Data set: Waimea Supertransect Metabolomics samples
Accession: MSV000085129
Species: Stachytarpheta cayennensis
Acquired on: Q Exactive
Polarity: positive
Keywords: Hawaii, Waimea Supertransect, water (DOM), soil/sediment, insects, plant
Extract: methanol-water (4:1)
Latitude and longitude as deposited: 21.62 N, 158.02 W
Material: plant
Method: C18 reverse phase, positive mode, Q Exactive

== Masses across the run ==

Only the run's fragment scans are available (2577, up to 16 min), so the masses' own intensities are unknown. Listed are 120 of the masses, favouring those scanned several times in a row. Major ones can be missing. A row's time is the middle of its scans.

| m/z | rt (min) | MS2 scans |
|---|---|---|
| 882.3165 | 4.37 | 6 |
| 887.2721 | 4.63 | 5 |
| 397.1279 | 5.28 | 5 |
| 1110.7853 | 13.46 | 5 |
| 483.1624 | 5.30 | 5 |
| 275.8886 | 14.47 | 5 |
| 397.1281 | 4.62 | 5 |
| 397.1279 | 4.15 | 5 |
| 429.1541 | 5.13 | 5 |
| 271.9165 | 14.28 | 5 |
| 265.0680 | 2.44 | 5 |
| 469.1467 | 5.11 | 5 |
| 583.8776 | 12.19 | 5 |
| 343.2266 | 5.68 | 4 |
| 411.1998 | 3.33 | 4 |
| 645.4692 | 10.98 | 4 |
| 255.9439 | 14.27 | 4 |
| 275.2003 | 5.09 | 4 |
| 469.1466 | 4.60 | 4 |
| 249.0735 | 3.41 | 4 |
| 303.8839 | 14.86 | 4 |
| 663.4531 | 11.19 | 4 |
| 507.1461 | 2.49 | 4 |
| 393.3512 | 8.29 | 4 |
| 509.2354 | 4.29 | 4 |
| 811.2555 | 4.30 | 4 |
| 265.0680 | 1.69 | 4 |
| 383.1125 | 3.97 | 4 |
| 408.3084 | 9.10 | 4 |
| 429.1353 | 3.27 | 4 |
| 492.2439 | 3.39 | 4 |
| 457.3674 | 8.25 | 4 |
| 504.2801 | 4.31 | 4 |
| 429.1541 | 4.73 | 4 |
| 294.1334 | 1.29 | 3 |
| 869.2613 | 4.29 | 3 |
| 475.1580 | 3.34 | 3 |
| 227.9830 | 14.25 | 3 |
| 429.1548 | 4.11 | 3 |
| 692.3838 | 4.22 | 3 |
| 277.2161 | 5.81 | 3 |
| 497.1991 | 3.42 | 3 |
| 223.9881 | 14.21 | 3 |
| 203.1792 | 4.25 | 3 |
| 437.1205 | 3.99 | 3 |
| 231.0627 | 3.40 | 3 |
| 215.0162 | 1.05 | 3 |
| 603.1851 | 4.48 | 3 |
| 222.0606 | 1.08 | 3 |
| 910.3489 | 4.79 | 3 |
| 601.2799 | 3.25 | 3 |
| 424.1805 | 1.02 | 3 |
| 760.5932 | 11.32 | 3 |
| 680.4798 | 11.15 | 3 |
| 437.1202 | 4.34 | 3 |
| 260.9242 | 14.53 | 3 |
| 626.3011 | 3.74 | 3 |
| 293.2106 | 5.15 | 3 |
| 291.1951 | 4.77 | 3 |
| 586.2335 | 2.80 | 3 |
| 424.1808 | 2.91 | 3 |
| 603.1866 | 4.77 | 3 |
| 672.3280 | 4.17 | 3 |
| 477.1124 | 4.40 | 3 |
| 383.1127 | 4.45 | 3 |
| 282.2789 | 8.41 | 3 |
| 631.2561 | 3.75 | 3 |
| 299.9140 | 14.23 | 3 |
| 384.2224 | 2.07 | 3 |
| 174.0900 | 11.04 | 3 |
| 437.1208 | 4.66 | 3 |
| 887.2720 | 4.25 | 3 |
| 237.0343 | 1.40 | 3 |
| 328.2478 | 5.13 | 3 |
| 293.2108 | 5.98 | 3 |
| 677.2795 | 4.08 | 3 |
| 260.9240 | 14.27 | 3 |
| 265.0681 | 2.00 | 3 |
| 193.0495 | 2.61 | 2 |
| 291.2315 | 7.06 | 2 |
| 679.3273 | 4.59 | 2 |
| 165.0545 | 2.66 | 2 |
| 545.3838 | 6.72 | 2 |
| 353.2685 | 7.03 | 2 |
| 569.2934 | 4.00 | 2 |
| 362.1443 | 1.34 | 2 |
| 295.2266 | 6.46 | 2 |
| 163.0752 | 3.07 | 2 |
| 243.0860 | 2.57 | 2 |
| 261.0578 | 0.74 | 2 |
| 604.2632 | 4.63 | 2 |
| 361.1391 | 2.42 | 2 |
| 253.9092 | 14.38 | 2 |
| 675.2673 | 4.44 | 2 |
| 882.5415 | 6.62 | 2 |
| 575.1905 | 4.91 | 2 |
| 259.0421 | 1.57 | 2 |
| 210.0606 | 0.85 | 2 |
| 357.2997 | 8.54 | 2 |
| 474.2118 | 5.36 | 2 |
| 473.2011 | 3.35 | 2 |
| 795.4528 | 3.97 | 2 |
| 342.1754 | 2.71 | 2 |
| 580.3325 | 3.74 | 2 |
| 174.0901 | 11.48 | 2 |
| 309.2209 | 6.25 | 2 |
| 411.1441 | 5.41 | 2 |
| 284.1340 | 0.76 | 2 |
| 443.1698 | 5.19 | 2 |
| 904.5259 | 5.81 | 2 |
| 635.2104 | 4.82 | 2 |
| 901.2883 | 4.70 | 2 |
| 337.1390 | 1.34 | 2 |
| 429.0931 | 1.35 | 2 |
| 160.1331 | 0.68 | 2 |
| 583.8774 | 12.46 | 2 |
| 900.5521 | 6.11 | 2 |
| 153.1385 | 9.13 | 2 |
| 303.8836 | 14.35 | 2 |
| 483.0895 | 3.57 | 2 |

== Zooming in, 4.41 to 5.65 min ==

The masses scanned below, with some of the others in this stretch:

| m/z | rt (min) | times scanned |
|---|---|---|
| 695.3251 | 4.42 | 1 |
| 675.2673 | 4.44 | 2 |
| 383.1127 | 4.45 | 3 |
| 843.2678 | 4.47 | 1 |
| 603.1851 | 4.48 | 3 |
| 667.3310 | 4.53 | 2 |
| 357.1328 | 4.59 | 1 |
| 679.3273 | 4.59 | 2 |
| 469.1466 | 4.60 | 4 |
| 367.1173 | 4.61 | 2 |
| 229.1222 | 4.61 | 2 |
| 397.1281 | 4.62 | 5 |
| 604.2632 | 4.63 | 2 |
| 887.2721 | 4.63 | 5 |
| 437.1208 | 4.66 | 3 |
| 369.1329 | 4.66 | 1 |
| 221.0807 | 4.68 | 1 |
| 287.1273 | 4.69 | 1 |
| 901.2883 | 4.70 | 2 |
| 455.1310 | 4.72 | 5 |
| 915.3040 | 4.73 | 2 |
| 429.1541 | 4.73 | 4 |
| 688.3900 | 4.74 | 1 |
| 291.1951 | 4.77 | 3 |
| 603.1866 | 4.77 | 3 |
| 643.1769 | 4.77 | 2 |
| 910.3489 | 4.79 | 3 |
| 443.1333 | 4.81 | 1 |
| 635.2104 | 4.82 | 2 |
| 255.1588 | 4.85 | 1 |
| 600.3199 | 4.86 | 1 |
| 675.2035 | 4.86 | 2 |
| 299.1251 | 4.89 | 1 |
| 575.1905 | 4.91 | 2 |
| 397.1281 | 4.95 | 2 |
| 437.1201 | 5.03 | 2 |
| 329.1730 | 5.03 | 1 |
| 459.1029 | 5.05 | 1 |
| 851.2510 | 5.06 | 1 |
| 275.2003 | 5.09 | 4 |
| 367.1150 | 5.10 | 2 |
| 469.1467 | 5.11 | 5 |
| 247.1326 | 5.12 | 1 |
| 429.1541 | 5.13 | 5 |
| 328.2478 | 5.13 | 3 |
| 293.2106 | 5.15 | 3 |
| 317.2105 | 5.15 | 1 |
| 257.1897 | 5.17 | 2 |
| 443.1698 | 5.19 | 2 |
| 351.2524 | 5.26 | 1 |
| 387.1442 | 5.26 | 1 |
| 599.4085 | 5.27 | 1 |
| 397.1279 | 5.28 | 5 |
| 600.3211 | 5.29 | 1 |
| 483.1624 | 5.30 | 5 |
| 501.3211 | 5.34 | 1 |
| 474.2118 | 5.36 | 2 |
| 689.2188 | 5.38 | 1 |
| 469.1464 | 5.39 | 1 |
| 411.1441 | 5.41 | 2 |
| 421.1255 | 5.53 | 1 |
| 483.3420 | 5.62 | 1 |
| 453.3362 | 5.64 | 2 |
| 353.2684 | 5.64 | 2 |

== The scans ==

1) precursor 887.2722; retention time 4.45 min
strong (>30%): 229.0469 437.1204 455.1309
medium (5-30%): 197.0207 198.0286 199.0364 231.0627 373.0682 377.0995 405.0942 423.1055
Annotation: Best ion formula, uncertain: C44H48NaO18+. Estimated probability 0.70.
Assigned peaks:
- 197.0207 = C10H6NaO3+
- 199.0364 = C10H8NaO3+
- 229.0469 = C11H10NaO4+
- 231.0627 = C11H12NaO4+
- 373.0682 = C20H14NaO6+
- 377.0995 = C20H18NaO6+
- 405.0942 = C21H18NaO7+
- 423.1055 = C21H20NaO8+
- 437.1204 = C22H22NaO8+
- 455.1309 = C22H24NaO9+

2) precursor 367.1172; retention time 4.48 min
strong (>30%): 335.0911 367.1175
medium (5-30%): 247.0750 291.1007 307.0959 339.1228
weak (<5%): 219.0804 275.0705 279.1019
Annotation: Best ion formula, uncertain: C21H19O6+. Estimated probability 0.69.
Assigned peaks:
- 247.0750 = C17H11O2+
- 275.0705 = C18H11O3+ (loss of C3H8O3)
- 335.0911 = C20H15O5+ (loss of CH4O)
- 339.1228 = C20H19O5+ (loss of CO)
- 367.1175 = C21H19O6+ (precursor)

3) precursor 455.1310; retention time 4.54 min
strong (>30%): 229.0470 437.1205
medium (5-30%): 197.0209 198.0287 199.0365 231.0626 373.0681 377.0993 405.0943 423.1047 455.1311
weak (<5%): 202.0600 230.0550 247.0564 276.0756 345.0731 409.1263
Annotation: Best ion formula, uncertain: C22H24NaO9+. Estimated probability 0.66.
Assigned peaks:
- 197.0209 = C10H6NaO3+
- 198.0287 = C10H7NaO3+•
- 199.0365 = C10H8NaO3+
- 229.0470 = C11H10NaO4+
- 231.0626 = C11H12NaO4+
- 377.0993 = C20H18NaO6+ (loss of C2H6O3)
- 423.1047 = C21H20NaO8+ (loss of CH4O)
- 437.1205 = C22H22NaO8+ (loss of H2O)
- 455.1311 = C22H24NaO9+ (precursor)

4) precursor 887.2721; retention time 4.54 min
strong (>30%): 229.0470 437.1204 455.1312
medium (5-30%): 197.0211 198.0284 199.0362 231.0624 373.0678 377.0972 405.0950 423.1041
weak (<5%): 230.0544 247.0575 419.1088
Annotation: Best ion formula, uncertain: C44H48NaO18+. Estimated probability 0.70.
Assigned peaks:
- 197.0211 = C10H6NaO3+
- 199.0362 = C10H8NaO3+
- 229.0470 = C11H10NaO4+
- 231.0624 = C11H12NaO4+
- 373.0678 = C20H14NaO6+
- 405.0950 = C21H18NaO7+
- 437.1204 = C22H22NaO8+
- 455.1312 = C22H24NaO9+

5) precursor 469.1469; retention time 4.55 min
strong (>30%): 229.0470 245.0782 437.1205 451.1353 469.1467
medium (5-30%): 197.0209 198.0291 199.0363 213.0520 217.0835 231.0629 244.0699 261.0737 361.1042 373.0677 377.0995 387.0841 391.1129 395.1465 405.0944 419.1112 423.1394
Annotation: Best ion formula, uncertain: C23H26NaO9+. May be an in-source fragment. Estimated probability 0.74.
Assigned peaks:
- 197.0209 = C10H6NaO3+
- 198.0291 = C10H7NaO3+•
- 199.0363 = C10H8NaO3+
- 213.0520 = C11H10NaO3+
- 217.0835 = C11H14NaO3+
- 229.0470 = C11H10NaO4+
- 231.0629 = C11H12NaO4+
- 245.0782 = C12H14NaO4+
- 261.0737 = C12H14NaO5+
- 361.1042 = C20H18NaO5+
- 377.0995 = C20H18NaO6+ (loss of C3H8O3)
- 395.1465 = C21H24NaO6+ (loss of C2H2O3)
- 437.1205 = C22H22NaO8+ (loss of CH4O)
- 469.1467 = C23H26NaO9+ (precursor)

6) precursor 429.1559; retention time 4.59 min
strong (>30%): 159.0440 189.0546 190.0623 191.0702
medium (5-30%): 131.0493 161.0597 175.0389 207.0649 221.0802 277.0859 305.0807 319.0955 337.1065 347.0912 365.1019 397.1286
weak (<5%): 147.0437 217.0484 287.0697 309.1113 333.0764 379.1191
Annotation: Likely calcium adduct ion: CaC16H34O8Cl+. Estimated probability 0.55.

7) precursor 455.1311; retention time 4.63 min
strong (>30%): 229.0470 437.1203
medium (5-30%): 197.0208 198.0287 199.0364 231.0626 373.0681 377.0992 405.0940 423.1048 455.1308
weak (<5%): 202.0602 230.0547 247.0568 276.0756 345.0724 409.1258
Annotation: Best ion formula, uncertain: C22H24NaO9+. Estimated probability 0.66.
Assigned peaks:
- 197.0208 = C10H6NaO3+
- 198.0287 = C10H7NaO3+•
- 199.0364 = C10H8NaO3+
- 229.0470 = C11H10NaO4+
- 231.0626 = C11H12NaO4+
- 377.0992 = C20H18NaO6+ (loss of C2H6O3)
- 423.1048 = C21H20NaO8+ (loss of CH4O)
- 437.1203 = C22H22NaO8+ (loss of H2O)
- 455.1308 = C22H24NaO9+ (precursor)

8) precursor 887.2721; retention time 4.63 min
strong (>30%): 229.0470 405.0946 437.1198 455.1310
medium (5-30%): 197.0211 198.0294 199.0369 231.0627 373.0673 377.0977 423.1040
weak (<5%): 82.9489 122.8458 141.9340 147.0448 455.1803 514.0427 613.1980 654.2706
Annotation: Best ion formula, uncertain: C44H48NaO18+. Estimated probability 0.70.
Assigned peaks:
- 197.0211 = C10H6NaO3+
- 199.0369 = C10H8NaO3+
- 229.0470 = C11H10NaO4+
- 231.0627 = C11H12NaO4+
- 405.0946 = C21H18NaO7+
- 455.1310 = C22H24NaO9+

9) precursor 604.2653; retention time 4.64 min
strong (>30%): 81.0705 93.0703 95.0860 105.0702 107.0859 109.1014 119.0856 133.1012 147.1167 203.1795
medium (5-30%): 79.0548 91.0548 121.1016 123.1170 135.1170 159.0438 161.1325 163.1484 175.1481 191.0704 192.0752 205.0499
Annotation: Ranked ion formulas (unconfirmed): C33H38N3O8+ 0.21. Small ions: 163.1484 C12H19+, 161.1325 C12H17+, 147.1167 C11H15+, 135.1170 C10H15+, 133.1012 C10H13+, 123.1170 C9H15+, 121.1016 C9H13+, 119.0856 C9H11+, 109.1014 C8H13+, 107.0859 C8H11+, 105.0702 C8H9+, 95.0860 C7H11+, 93.0703 C7H9+, 91.0548 C7H7+, 81.0705 C6H9+, 79.0548 C6H7+.

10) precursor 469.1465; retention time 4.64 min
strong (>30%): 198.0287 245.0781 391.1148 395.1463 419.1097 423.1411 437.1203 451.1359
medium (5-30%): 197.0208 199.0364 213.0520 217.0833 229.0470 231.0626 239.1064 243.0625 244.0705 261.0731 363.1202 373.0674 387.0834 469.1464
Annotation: Best ion formula, uncertain: C23H26NaO9+. May be an in-source fragment. Estimated probability 0.77.
Assigned peaks:
- 197.0208 = C10H6NaO3+
- 198.0287 = C10H7NaO3+•
- 199.0364 = C10H8NaO3+
- 213.0520 = C11H10NaO3+
- 217.0833 = C11H14NaO3+
- 229.0470 = C11H10NaO4+
- 231.0626 = C11H12NaO4+
- 239.1064 = C16H15O2+
- 243.0625 = C12H12NaO4+
- 244.0705 = C12H13NaO4+•
- 245.0781 = C12H14NaO4+
- 261.0731 = C12H14NaO5+
- 363.1202 = C20H20NaO5+
- 391.1148 = C21H20NaO6+ (loss of C2H6O3)
- 395.1463 = C21H24NaO6+ (loss of C2H2O3)
- 423.1411 = C22H24NaO7+ (loss of CH2O2)
- 437.1203 = C22H22NaO8+ (loss of CH4O)
- 451.1359 = C23H24NaO8+ (loss of H2O)
- 469.1464 = C23H26NaO9+ (precursor)

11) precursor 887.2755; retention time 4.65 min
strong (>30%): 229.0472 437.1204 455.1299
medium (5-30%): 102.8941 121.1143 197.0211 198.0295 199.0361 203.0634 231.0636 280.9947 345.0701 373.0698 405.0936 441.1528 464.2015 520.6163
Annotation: Best ion formula, uncertain: C44H48NaO18+. Estimated probability 0.70.
Assigned peaks:
- 197.0211 = C10H6NaO3+
- 198.0295 = C10H7NaO3+•
- 199.0361 = C10H8NaO3+
- 229.0472 = C11H10NaO4+
- 231.0636 = C11H12NaO4+
- 373.0698 = C20H14NaO6+
- 437.1204 = C22H22NaO8+
- 441.1528 = C22H26NaO8+
- 455.1299 = C31H19O4+

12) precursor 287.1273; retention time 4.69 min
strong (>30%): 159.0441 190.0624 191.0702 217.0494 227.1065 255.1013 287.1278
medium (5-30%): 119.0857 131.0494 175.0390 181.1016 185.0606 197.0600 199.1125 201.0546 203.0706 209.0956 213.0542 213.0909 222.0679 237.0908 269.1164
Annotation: The ion is C17H19O4+. Estimated probability 0.99.
Assigned peaks:
- 119.0857 = C9H11+
- 131.0494 = C9H7O+
- 159.0441 = C10H7O2+
- 175.0390 = C10H7O3+
- 181.1016 = C14H13+
- 185.0606 = C12H9O2+
- 190.0624 = C11H10O3+•
- 191.0702 = C11H11O3+ (loss of C6H8O)
- 197.0600 = C13H9O2+ (loss of C4H10O2)
- 199.1125 = C14H15O+ (loss of C3H4O3)
- 201.0546 = C12H9O3+ (loss of C5H10O)
- 203.0706 = C12H11O3+ (loss of C5H8O)
- 209.0956 = C15H13O+ (loss of C2H6O3)
- 213.0542 = C13H9O3+ (loss of C4H10O)
- 213.0909 = C14H13O2+ (loss of C3H6O2)
- 217.0494 = C12H9O4+ (loss of C5H10)
- 227.1065 = C15H15O2+ (loss of C2H4O2)
- 237.0908 = C16H13O2+
- 255.1013 = C16H15O3+ (loss of CH4O)
- 287.1278 = C17H19O4+ (precursor)

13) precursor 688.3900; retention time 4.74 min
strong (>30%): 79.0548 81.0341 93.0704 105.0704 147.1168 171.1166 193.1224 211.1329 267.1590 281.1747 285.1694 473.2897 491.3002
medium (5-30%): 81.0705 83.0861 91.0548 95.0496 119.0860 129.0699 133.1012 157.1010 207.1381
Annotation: C34H58NO13+; most likely C34H54O13 as [M+NH4]+. No structure assigned. Estimated probability 0.87.
Assigned peaks:
- 79.0548 = C6H7+
- 81.0341 = C5H5O+
- 81.0705 = C6H9+
- 83.0861 = C6H11+
- 91.0548 = C7H7+
- 93.0704 = C7H9+
- 95.0496 = C6H7O+
- 105.0704 = C8H9+
- 119.0860 = C9H11+
- 129.0699 = C10H9+
- 133.1012 = C10H13+
- 147.1168 = C11H15+
- 157.1010 = C12H13+
- 171.1166 = C13H15+
- 193.1224 = C12H17O2+
- 207.1381 = C13H19O2+
- 211.1329 = C12H19O3+
- 267.1590 = C15H23O4+
- 281.1747 = C16H25O4+
- 285.1694 = C15H25O5+
- 491.3002 = C28H43O7+

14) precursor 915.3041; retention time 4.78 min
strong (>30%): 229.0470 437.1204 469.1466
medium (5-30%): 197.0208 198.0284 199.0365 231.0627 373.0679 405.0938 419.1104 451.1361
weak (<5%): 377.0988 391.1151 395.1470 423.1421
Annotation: Best ion formula, uncertain: C46H52NaO18+. Estimated probability 0.80.
Assigned peaks:
- 197.0208 = C10H6NaO3+
- 199.0365 = C10H8NaO3+
- 229.0470 = C11H10NaO4+
- 231.0627 = C11H12NaO4+
- 373.0679 = C20H14NaO6+
- 391.1151 = C21H20NaO6+
- 405.0938 = C21H18NaO7+
- 419.1104 = C22H20NaO7+
- 437.1204 = C22H22NaO8+
- 451.1361 = C23H24NaO8+
- 469.1466 = C23H26NaO9+

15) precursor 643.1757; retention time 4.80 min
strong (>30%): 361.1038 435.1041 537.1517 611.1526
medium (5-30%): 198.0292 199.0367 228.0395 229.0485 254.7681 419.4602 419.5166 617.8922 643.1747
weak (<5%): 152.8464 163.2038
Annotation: Best ion formula, uncertain: C33H32NaO12+. A better scan would help confirm this. Estimated probability 0.57.
Assigned peaks:
- 199.0367 = C10H8NaO3+
- 229.0485 = C11H10NaO4+
- 537.1517 = C30H26NaO8+
- 611.1526 = C32H28NaO11+ (loss of CH4O)
- 643.1747 = C33H32NaO12+ (precursor)

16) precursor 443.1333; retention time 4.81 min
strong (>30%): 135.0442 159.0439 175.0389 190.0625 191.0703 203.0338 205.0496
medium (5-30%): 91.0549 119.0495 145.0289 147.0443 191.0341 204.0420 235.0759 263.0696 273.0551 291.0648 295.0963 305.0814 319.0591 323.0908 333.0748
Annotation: Mass differences fit C6H12O6 to 263.0696. Small ions: 91.0549 C7H7+. Often a marker: 91.0549 (benzyl or tropylium); isomers are possible.

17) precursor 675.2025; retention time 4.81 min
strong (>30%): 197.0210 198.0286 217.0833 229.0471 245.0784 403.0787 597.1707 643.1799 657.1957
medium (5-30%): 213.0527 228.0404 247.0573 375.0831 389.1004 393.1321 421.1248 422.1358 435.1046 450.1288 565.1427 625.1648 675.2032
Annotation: Ion C28H35F3N4O10P+; neutral C28H34F3N4O10P, RDBE 13; structure open.
Assigned peaks:
- 625.1648 = C27H30F2N3O10P+•
- 643.1799 = C27H31F3N4O9P+ (loss of CH4O)
- 657.1957 = C28H33F3N4O9P+ (loss of H2O)
- 675.2032 = C28H35F3N4O10P+ (precursor)

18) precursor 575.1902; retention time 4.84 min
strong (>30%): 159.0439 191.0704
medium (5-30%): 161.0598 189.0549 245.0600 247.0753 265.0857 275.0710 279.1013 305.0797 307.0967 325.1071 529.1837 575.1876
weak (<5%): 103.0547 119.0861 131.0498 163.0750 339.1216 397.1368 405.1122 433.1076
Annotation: Ranked ion formulas (unconfirmed): C27H32ClN4O8+ 0.10.

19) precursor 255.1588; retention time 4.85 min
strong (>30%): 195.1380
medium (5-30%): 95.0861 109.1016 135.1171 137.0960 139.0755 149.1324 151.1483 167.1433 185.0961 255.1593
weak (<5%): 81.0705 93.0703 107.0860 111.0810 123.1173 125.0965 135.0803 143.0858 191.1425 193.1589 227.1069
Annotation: C14H23O4+; most likely C14H22O4 as [M+H]+. No structure assigned. Estimated probability 0.90.
Assigned peaks:
- 95.0861 = C7H11+
- 109.1016 = C8H13+
- 125.0965 = C8H13O+
- 135.0803 = C9H11O+
- 135.1171 = C10H15+
- 137.0960 = C9H13O+
- 139.0755 = C8H11O2+
- 149.1324 = C11H17+
- 151.1483 = C11H19+
- 167.1433 = C11H19O+ (loss of C3H4O3)
- 185.0961 = C13H13O+
- 195.1380 = C12H19O2+ (loss of C2H4O2)
- 255.1593 = C14H23O4+ (precursor)

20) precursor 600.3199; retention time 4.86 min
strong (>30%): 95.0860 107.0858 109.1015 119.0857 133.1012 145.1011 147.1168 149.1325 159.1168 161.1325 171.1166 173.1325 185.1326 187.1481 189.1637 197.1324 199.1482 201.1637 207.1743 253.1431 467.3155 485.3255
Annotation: C30H50NO9S+; most likely C30H46O9S as [M+NH4]+. No structure assigned. Estimated probability 0.89.
Assigned peaks:
- 95.0860 = C7H11+
- 107.0858 = C8H11+
- 109.1015 = C8H13+
- 119.0857 = C9H11+
- 133.1012 = C10H13+
- 145.1011 = C11H13+
- 147.1168 = C11H15+
- 149.1325 = C11H17+
- 159.1168 = C12H15+
- 161.1325 = C12H17+
- 171.1166 = C13H15+
- 173.1325 = C13H17+
- 185.1326 = C14H17+
- 187.1481 = C14H19+
- 189.1637 = C14H21+
- 197.1324 = C15H17+
- 199.1482 = C15H19+
- 201.1637 = C15H21+
- 207.1743 = C14H23O+
- 253.1431 = C14H21O4+

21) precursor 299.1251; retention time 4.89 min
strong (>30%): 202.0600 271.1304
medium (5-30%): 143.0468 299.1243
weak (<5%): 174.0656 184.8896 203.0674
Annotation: Ranked ion formulas (unconfirmed): C11H24O7P+ 0.37; C16H20NaO4+ 0.30. Mass differences fit CO to 271.1304.

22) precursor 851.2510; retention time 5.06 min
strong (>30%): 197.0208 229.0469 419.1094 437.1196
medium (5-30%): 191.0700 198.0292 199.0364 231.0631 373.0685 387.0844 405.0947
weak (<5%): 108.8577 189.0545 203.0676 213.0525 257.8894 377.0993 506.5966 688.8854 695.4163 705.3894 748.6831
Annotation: The ion is C44H44NaO16+. Estimated probability 0.98. Class: Tetralins.
Assigned peaks:
- 189.0545 = C11H9O3+
- 191.0700 = C11H11O3+
- 197.0208 = C10H6NaO3+
- 199.0364 = C10H8NaO3+
- 229.0469 = C11H10NaO4+
- 231.0631 = C11H12NaO4+
- 373.0685 = C20H14NaO6+
- 377.0993 = C20H18NaO6+
- 387.0844 = C21H16NaO6+
- 405.0947 = C21H18NaO7+
- 419.1094 = C22H20NaO7+

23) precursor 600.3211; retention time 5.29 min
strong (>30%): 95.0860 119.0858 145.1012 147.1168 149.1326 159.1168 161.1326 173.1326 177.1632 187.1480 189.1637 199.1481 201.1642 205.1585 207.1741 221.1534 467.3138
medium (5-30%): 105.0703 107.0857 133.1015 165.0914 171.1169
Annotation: C30H50NO9S+; most likely C30H46O9S as [M+NH4]+. No structure assigned. Estimated probability 0.88.
Assigned peaks:
- 95.0860 = C7H11+
- 105.0703 = C8H9+
- 107.0857 = C8H11+
- 119.0858 = C9H11+
- 133.1015 = C10H13+
- 145.1012 = C11H13+
- 147.1168 = C11H15+
- 149.1326 = C11H17+
- 159.1168 = C12H15+
- 161.1326 = C12H17+
- 165.0914 = C10H13O2+
- 171.1169 = C13H15+
- 173.1326 = C13H17+
- 177.1632 = C13H21+
- 187.1480 = C14H19+
- 189.1637 = C14H21+
- 199.1481 = C15H19+
- 201.1642 = C15H21+
- 205.1585 = C14H21O+
- 207.1741 = C14H23O+
- 221.1534 = C14H21O2+

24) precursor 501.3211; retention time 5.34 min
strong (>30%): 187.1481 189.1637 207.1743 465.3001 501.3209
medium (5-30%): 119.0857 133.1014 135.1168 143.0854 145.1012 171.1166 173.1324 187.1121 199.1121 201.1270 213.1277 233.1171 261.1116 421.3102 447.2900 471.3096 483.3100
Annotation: The ion is C30H45O6+. Estimated probability 1.00. Class: Prenol lipids.
Assigned peaks:
- 119.0857 = C9H11+
- 133.1014 = C10H13+
- 135.1168 = C10H15+
- 143.0854 = C11H11+
- 145.1012 = C11H13+
- 171.1166 = C13H15+
- 173.1324 = C13H17+
- 187.1121 = C13H15O+
- 187.1481 = C14H19+
- 189.1637 = C14H21+
- 199.1121 = C14H15O+
- 201.1270 = C14H17O+
- 207.1743 = C14H23O+
- 213.1277 = C15H17O+
- 233.1171 = C14H17O3+
- 261.1116 = C15H17O4+
- 421.3102 = C29H41O2+ (loss of CH4O4)
- 447.2900 = C30H39O3+ (loss of 3 H2O)
- 465.3001 = C30H41O4+ (loss of 2 H2O)
- 483.3100 = C30H43O5+ (loss of H2O)
- 501.3209 = C30H45O6+ (precursor)

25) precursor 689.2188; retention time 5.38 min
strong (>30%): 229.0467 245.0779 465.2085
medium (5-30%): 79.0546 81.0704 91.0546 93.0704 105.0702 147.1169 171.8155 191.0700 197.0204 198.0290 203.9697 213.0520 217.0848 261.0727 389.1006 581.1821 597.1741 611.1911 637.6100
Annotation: Small ions: 147.1169 C11H15+, 105.0702 C8H9+, 93.0704 C7H9+, 91.0546 C7H7+, 81.0704 C6H9+, 79.0546 C6H7+. Often a marker: 91.0546 (benzyl or tropylium); isomers are possible.

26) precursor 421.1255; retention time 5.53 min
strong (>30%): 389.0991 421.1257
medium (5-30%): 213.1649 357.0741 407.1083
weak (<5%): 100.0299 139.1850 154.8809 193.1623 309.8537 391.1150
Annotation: C22H22NaO7+; most likely C22H22O7 as [M+Na]+. No structure assigned. Estimated probability 0.92.
Assigned peaks:
- 389.0991 = C21H18NaO6+ (loss of CH4O)
- 391.1150 = C21H20NaO6+ (loss of CH2O)
- 421.1257 = C22H22NaO7+ (precursor)

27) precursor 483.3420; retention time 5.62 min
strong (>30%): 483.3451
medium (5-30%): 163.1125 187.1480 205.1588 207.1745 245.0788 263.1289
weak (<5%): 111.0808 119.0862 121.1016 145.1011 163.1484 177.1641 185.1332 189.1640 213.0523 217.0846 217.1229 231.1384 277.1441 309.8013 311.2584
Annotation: Small ions: 163.1484 C12H19+, 145.1011 C11H13+, 121.1016 C9H13+, 119.0862 C9H11+, 111.0808 C7H11O+.

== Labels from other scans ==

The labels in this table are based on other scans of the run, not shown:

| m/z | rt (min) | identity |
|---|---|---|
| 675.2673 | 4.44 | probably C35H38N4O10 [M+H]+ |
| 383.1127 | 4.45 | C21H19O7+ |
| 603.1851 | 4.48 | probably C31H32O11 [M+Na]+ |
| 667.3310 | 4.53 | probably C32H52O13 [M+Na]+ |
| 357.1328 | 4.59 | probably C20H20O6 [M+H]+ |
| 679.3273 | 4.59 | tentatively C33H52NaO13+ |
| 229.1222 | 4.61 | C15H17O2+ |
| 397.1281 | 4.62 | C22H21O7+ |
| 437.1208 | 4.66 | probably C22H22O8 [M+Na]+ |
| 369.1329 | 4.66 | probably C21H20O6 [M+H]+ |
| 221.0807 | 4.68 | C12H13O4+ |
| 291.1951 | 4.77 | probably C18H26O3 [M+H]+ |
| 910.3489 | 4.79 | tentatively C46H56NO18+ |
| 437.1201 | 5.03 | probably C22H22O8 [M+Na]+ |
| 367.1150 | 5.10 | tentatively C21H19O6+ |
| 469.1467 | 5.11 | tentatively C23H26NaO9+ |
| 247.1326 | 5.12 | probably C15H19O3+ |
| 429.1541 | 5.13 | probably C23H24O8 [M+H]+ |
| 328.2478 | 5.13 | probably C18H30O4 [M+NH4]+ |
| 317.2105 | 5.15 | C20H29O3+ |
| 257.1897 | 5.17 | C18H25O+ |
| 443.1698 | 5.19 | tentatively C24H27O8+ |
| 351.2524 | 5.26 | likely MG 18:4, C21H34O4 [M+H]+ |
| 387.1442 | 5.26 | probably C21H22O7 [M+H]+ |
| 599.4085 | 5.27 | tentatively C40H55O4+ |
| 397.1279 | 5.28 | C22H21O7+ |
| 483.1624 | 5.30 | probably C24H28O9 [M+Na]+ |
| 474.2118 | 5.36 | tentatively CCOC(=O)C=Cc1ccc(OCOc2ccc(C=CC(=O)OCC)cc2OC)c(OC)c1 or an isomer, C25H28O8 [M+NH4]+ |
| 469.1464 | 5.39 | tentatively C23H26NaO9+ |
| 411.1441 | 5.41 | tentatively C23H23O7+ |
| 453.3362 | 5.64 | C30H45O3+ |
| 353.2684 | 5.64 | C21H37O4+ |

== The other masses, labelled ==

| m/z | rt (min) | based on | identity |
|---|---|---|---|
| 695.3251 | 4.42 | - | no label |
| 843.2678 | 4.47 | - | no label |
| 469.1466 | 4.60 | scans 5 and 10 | tentatively C23H26NaO9+ |
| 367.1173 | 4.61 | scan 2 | tentatively C21H19O6+ |
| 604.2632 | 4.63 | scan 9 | no label |
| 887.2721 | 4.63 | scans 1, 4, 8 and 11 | tentatively C44H48NaO18+ |
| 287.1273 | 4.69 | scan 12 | C17H19O4+ |
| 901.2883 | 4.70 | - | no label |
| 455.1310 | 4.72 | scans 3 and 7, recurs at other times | tentatively C22H24NaO9+ (perhaps background, or a peak's tail) |
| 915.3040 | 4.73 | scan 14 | tentatively C46H52NaO18+ |
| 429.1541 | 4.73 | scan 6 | probably a calcium adduct ion |
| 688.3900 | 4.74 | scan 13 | probably C34H54O13 [M+NH4]+ |
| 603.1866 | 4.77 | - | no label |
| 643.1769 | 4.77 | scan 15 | tentatively C33H32NaO12+ |
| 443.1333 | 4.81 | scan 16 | no label |
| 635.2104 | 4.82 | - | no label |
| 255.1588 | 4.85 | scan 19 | probably C14H22O4 [M+H]+ |
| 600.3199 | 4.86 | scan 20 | probably C30H46O9S [M+NH4]+ |
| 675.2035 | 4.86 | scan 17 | C28H35F3N4O10P+ |
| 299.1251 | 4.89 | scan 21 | no label |
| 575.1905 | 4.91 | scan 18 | no label |
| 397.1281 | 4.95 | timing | probably [M+H-H2O]+ of the molecule that gives 437.1201 (C22H22O8) |
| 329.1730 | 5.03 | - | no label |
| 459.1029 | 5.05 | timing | probably [M+2Na-H]+ of the molecule that gives 437.1201 (C22H22O8) |
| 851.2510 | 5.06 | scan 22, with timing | probably [2M+Na]+ of the molecule that gives 437.1201 (C22H22O8) |
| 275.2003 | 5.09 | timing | probably [M+H-2H2O]+ of the molecule that gives 328.2478 (C18H30O4) |
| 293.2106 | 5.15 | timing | probably [M+H-H2O]+ of the molecule that gives 328.2478 (C18H30O4) |
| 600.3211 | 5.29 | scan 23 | probably C30H46O9S [M+NH4]+ |
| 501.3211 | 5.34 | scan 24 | C30H45O6+ |
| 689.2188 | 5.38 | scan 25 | no label |
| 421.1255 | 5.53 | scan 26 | probably C22H22O7 [M+Na]+ |
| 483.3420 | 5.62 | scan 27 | no label |

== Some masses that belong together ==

- At 5.03 min, 4 masses probably come from one molecule, C22H22O8: 437.1201 [M+Na]+, 397.1281 [M+H-H2O]+, 459.1029 [M+2Na-H]+ and 851.2510 [2M+Na]+.
- At 5.13 min, 3 masses probably come from one molecule, C18H30O4: 328.2478 [M+NH4]+, 293.2106 [M+H-H2O]+ and 275.2003 [M+H-2H2O]+.